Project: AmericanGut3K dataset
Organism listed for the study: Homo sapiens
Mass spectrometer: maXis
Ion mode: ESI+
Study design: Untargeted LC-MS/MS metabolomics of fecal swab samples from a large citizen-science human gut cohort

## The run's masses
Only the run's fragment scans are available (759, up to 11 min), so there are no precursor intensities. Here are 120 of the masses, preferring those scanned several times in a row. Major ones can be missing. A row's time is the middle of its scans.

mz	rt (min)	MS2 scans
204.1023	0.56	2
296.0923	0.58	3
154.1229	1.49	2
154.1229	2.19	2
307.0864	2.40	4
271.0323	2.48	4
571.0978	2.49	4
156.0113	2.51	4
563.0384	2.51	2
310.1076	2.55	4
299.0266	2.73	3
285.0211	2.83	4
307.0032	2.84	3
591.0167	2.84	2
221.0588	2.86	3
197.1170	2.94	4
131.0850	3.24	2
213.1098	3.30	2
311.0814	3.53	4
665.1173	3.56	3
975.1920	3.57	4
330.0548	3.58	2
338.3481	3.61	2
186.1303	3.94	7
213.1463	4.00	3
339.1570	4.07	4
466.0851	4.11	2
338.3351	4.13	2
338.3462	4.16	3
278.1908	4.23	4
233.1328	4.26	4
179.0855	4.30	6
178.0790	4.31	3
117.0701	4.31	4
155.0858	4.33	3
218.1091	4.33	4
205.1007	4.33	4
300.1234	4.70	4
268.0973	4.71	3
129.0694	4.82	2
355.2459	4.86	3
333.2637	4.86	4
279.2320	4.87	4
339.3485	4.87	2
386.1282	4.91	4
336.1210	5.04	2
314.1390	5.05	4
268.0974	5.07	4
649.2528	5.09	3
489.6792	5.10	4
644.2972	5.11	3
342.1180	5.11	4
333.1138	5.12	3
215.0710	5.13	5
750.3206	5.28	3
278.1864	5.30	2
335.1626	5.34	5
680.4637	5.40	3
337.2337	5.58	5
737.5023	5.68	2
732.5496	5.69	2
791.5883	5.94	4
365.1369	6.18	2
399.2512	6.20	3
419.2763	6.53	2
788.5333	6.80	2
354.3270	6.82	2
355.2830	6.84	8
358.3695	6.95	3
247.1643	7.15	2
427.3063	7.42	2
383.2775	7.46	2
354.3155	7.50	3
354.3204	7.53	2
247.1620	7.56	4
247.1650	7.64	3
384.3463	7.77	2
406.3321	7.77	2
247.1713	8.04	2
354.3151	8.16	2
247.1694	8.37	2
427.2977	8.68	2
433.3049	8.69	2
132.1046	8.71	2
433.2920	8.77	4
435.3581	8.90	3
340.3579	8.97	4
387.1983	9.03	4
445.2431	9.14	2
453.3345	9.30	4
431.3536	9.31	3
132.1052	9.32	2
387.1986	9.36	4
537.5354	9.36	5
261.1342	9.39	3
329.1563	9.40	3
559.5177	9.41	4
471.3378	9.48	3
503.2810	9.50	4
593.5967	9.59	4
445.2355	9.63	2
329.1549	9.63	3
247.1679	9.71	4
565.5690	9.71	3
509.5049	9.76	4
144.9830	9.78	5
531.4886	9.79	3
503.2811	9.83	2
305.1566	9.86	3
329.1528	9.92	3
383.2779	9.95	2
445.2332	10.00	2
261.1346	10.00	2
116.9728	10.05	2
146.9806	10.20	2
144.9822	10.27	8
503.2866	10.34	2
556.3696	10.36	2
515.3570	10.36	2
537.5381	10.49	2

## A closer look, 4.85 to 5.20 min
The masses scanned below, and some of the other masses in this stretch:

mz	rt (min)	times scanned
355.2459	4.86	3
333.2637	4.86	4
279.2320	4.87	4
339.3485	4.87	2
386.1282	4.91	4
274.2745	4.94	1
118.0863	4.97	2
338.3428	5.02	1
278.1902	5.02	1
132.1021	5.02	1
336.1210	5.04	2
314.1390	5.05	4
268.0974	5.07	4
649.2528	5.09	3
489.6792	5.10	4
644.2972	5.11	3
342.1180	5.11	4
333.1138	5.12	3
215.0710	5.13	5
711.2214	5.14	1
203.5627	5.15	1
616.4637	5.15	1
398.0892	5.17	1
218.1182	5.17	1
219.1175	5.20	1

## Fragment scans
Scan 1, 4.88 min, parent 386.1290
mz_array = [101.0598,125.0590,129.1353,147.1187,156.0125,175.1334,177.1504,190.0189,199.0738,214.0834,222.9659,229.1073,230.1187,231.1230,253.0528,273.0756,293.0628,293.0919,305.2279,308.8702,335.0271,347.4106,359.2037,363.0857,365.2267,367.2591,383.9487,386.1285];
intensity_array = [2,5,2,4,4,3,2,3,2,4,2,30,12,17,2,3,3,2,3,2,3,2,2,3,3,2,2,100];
C18H20N5O3S+; most likely C18H19N5O3S as [M+H]+. No structure assigned. This scan alone may not settle the call.
Peak formulas, by exact mass:
  101.0598: C5H9O2+
  125.0590: C7H9O2+
  214.0834: C11H10N4O+•
  229.1073: C12H13N4O+
  231.1230: C12H15N4O+
  253.0528: C13H9N4S+
  273.0756: C16H9N4O+
  293.0919: C17H13N2O3+ (CH7N3S lost)
  386.1285: C18H20N5O3S+ (precursor)
Candidates for C18H19N5O3S [M+H]+, with the chance of each:
  Nc1ccc(S(=O)(=O)Nc2nc3ccccc3nc2N2CCOCC2)cc1 0.13
  other 0.87

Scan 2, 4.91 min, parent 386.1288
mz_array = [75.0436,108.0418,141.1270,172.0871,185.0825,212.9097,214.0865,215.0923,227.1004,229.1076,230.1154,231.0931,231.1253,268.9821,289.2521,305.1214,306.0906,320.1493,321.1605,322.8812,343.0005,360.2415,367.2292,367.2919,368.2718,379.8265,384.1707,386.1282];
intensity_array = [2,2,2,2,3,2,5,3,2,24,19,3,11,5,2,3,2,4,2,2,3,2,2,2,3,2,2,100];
C18H20N5O3S+; most likely C18H19N5O3S as [M+H]+. No structure assigned.
Peak formulas, by exact mass:
  75.0436: C3H7O2+
  172.0871: C10H10N3+
  185.0825: C10H9N4+
  214.0865: C13H12NO2+
  215.0923: C11H11N4O+
  229.1076: C12H13N4O+
  230.1154: C12H14N4O+•
  231.0931: C13H15N2S+
  231.1253: C14H17NO2+•
  306.0906: C14H16N3O3S+ (C4H4N2 lost)
  320.1493: C18H18N5O+ (H2O2S lost)
  386.1282: C18H20N5O3S+ (precursor)
Candidates for C18H19N5O3S [M+H]+, with the chance of each:
  COc1ccc(C)c(Nc2nccnc2NS(=O)(=O)c2cccc(N)c2)c1 0.15
  Nc1ccc(S(=O)(=O)Nc2nc3ccccc3nc2N2CCOCC2)cc1 0.05
  other 0.80

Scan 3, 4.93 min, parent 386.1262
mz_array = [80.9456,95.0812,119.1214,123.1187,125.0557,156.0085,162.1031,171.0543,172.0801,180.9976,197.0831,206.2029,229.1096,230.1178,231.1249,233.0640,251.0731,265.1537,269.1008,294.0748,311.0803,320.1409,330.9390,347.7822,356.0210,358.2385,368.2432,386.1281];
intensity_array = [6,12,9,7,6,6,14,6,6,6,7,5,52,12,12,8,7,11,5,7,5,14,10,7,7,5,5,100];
C18H20N5O3S+; most likely C18H19N5O3S as [M+H]+. No structure assigned. This scan alone may not settle the call.
Peak formulas, by exact mass:
  162.1031: C9H12N3+
  229.1096: C14H15NO2+•
  230.1178: C14H16NO2+
  233.0640: C13H13O2S+
  251.0731: C13H15O3S+
  294.0748: C15H10N4O3+•
  386.1281: C18H20N5O3S+ (precursor)

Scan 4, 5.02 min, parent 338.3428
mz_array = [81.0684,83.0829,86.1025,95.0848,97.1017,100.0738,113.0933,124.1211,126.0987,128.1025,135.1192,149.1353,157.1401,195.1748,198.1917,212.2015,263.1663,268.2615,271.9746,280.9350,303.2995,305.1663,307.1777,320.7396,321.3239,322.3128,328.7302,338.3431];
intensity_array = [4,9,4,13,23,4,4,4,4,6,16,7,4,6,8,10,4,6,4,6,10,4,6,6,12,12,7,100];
Tentative composition C22H44NO+.

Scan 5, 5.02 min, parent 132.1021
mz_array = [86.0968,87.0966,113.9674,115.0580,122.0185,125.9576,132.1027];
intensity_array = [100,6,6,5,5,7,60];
C6H14NO2+; most likely C6H13NO2 as [M+H]+. No structure assigned. Likely class: Carboxylic acids and derivatives. This scan alone may not settle the call.
Peak formulas, by exact mass:
  86.0968: C5H12N+ (CH2O2 lost)
  132.1027: C6H14NO2+ (precursor)
Candidates for C6H13NO2 [M+H]+, with the chance of each:
  Isoleucine, CCC(C)C(N)C(=O)O 0.27
  Leucine, CC(C)CC(N)C(=O)O 0.04
  (2-amino-3-methylbutan-2-yl) formate, CC(C)C(C)(N)OC=O 0.03
  other 0.66

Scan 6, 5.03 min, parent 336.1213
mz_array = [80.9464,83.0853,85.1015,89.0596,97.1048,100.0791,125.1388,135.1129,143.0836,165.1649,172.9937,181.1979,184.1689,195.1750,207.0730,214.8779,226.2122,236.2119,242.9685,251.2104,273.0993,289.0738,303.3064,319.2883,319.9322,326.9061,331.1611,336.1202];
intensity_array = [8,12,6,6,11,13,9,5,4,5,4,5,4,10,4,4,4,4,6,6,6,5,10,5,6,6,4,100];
Ion formula C18H19NNaO4+; adduct and structure open. This ion alone may not settle the call.

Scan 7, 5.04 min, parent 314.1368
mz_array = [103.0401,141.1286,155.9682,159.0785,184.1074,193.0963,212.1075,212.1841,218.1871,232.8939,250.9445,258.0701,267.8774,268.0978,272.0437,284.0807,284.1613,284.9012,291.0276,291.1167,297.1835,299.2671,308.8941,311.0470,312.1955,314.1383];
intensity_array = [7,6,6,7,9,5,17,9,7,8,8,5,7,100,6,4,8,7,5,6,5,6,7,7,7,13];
Tentatively Coumarin 314, CCOC(=O)c1cc2cc3c4c(c2oc1=O)CCCN4CCC3 (C18H19NO4, [M+H]+).
Peak formulas, by exact mass:
  212.1075: C14H14NO+
  268.0978: C16H14NO3+ (C2H6O lost)
  314.1383: C18H20NO4+ (precursor)
Candidates for C18H19NO4 [M+H]+, with the chance of each:
  Coumarin 314, CCOC(=O)c1cc2cc3c4c(c2oc1=O)CCCN4CCC3 0.58
  other 0.42

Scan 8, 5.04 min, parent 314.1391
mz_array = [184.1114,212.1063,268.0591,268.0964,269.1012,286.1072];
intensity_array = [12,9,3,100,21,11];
Ion formula C18H20NO4+; adduct and structure open.
Peak formulas, by exact mass:
  184.1114: C13H14N+
  212.1063: C14H14NO+
  268.0964: C16H14NO3+ (C2H6O lost)
  286.1072: C16H16NO4+ (C2H4 lost)

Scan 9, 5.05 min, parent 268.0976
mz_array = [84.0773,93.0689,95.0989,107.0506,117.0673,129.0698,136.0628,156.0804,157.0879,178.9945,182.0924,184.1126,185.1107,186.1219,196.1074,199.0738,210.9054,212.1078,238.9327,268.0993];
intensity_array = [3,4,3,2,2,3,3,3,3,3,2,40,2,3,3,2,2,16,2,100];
Ranked ion formulas (unconfirmed): C16H14NO3+, score 0.82. The first would be C16H13NO3 as [M+H]+. If C16H14NO3+: peaks explained: 212.1078 C14H14NO+, 199.0738 C13H11O2+, 184.1126 C13H14N+, 156.0804 C11H10N+, 129.0698 C10H9+, 93.0689 C7H9+.

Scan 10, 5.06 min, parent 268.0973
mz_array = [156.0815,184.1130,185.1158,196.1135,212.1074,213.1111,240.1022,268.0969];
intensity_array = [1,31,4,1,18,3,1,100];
Tentative composition C16H14NO3+. This scan alone may not settle the call.

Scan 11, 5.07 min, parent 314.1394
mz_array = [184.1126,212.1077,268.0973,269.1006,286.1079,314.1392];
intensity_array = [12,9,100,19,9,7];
Likely Coumarin 314, CCOC(=O)c1cc2cc3c4c(c2oc1=O)CCCN4CCC3 (C18H19NO4, [M+H]+). Likely class: Coumarins and derivatives.
Peak formulas, by exact mass:
  184.1126: C13H14N+
  212.1077: C14H14NO+
  268.0973: C16H14NO3+ (C2H6O lost)
  286.1079: C16H16NO4+ (C2H4 lost)
  314.1392: C18H20NO4+ (precursor)
Candidates for C18H19NO4 [M+H]+, with the chance of each:
  Coumarin 314, CCOC(=O)c1cc2cc3c4c(c2oc1=O)CCCN4CCC3 0.89
  other 0.11

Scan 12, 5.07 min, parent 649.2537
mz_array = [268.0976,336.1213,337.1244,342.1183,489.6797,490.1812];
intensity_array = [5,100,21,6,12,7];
Comes out with scan 11, and the two masses fit one molecule, C18H19NO4, as [M+H]+ there and [2M+Na]+ here. The ion is then C36H38N2NaO8+.
Peak formulas, by exact mass:
  268.0976: C16H14NO3+
  342.1183: C15H20NO8+

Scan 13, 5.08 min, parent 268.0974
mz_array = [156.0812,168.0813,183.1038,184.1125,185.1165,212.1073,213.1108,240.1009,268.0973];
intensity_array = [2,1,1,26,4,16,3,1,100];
Ion formula C16H14NO3+; adduct and structure open. Likely class: Coumarins and derivatives. May be an in-source fragment.
Peak formulas, by exact mass:
  156.0812: C11H10N+
  184.1125: C13H14N+ (C3O3 lost)
  212.1073: C14H14NO+ (C2O2 lost)
  268.0973: C16H14NO3+ (precursor)

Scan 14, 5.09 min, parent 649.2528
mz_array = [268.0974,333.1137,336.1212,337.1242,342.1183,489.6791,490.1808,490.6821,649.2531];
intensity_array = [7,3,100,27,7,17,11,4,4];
Comes out with scan 11, and together they fit one molecule, C18H19NO4, as [M+H]+ there and [2M+Na]+ here. The ion is then C36H38N2NaO8+.
Peak formulas, by exact mass:
  268.0974: C16H14NO3+
  342.1183: C15H20NO8+
  649.2531: C36H38N2NaO8+ (precursor)

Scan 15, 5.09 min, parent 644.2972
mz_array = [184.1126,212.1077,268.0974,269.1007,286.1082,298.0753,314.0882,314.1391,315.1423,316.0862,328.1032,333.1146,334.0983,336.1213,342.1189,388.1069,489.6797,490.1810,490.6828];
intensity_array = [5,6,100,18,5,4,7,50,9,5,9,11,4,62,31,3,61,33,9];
Elutes with scan 11, and together they fit one molecule, C18H19NO4, as [M+H]+ there and [2M+NH4]+ here. Likely Coumarin 314, CCOC(=O)c1cc2cc3c4c(c2oc1=O)CCCN4CCC3 (C18H19NO4, [2M+NH4]+). Likely class: Coumarins and derivatives. This ion alone may not settle the call.
Peak formulas, by exact mass:
  184.1126: C13H14N+
  212.1077: C14H14NO+
  268.0974: C16H14NO3+
  286.1082: C16H16NO4+
  314.0882: C13H16NO8+
  314.1391: C18H20NO4+
  328.1032: C14H18NO8+
  336.1213: C20H18NO4+
  342.1189: C15H20NO8+

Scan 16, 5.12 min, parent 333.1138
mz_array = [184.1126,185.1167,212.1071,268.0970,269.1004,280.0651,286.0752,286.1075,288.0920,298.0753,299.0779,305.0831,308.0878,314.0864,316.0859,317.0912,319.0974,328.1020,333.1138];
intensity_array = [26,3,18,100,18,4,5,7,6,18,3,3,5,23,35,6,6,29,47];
Likely metal adduct ion.

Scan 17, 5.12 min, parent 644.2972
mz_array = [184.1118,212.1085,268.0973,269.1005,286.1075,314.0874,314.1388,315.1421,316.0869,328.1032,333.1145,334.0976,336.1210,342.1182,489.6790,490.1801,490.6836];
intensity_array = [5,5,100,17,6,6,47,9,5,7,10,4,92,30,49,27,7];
Comes out with scan 11, and together they fit one molecule, C18H19NO4, as [M+H]+ there and [2M+NH4]+ here. Likely Coumarin 314, CCOC(=O)c1cc2cc3c4c(c2oc1=O)CCCN4CCC3 (C18H19NO4, [2M+NH4]+). Likely class: Coumarins and derivatives. This ion alone may not settle the call.
Peak formulas, by exact mass:
  184.1118: C13H14N+
  268.0973: C16H14NO3+
  286.1075: C16H16NO4+
  314.0874: C13H16NO8+
  314.1388: C18H20NO4+
  328.1032: C14H18NO8+
  336.1210: C20H18NO4+
  342.1182: C15H20NO8+

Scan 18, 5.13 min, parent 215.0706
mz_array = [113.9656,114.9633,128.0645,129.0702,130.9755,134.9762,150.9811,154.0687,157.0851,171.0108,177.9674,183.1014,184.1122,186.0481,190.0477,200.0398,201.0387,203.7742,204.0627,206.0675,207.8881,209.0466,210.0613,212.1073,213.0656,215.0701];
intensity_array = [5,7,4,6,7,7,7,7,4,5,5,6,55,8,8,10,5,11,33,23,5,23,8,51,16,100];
Reads as calcium adduct ion (CaC8H14N3Na+).

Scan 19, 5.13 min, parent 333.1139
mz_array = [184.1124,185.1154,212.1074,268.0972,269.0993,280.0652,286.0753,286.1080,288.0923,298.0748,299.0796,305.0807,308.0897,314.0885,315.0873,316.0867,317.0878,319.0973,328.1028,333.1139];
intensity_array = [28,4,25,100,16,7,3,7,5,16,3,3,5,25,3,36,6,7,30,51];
Likely metal adduct ion.

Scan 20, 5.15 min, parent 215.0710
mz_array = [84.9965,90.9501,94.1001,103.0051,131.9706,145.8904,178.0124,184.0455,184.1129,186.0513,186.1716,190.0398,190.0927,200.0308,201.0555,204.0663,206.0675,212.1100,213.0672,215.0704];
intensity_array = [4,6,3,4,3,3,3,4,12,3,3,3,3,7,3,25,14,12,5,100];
Reads as calcium adduct ion (CaC8H14N3Na+).

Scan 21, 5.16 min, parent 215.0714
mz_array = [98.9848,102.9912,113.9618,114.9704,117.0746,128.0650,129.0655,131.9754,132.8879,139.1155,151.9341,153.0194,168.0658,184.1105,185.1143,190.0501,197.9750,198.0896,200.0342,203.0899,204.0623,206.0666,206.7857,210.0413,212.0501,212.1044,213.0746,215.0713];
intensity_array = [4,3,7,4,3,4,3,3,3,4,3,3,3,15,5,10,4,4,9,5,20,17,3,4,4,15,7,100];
Unknown.

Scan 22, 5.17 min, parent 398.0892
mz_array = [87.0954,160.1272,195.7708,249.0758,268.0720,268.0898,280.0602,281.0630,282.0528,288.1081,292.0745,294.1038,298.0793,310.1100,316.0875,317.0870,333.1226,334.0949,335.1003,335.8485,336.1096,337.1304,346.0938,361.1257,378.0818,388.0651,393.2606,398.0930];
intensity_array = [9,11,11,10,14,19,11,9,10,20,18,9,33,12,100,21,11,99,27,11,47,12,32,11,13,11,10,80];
Precursor loses HF to 378.0818. Ranked ion formulas (unconfirmed): C16H20F3KN3OS+, score 0.19.

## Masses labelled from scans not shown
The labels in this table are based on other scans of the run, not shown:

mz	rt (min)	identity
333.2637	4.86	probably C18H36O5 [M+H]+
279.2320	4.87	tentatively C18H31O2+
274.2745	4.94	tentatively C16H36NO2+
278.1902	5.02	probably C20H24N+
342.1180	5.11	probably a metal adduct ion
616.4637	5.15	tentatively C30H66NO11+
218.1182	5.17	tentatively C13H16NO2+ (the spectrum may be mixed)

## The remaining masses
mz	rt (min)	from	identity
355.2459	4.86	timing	probably [M+Na]+ of the molecule that gives 333.2637 (C18H36O5)
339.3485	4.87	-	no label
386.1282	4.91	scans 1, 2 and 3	probably C18H19N5O3S [M+H]+
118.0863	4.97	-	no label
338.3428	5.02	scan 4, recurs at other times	tentatively C22H44NO+ (perhaps background, or a peak's tail)
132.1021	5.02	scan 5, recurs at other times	probably C6H13NO2 [M+H]+ (perhaps background, or a peak's tail)
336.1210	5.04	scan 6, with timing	probably [M+Na]+ of the molecule that gives 314.1390 (likely Coumarin 314), usually a lab contaminant
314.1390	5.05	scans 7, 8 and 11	likely Coumarin 314, C18H19NO4 [M+H]+, usually a lab contaminant
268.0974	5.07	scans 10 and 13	tentatively C16H14NO3+
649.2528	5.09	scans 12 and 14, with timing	probably [2M+Na]+ of the molecule that gives 314.1390 (likely Coumarin 314), usually a lab contaminant
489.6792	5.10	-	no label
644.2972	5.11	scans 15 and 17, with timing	probably [2M+NH4]+ of the molecule that gives 314.1390 (likely Coumarin 314), usually a lab contaminant
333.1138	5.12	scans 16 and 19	probably a metal adduct ion
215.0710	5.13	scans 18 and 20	probably a calcium adduct ion
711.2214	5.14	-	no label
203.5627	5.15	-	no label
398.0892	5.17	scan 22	no label
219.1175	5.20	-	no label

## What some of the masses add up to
- At 4.86 min, 2 masses probably come from one molecule, C18H36O5: 333.2637 [M+H]+ and 355.2459 [M+Na]+.
- At 5.05 min, 4 masses probably come from one molecule, likely Coumarin 314 (C18H19NO4), usually a lab contaminant: 314.1390 [M+H]+, 336.1210 [M+Na]+, 649.2528 [2M+Na]+ and 644.2972 [2M+NH4]+.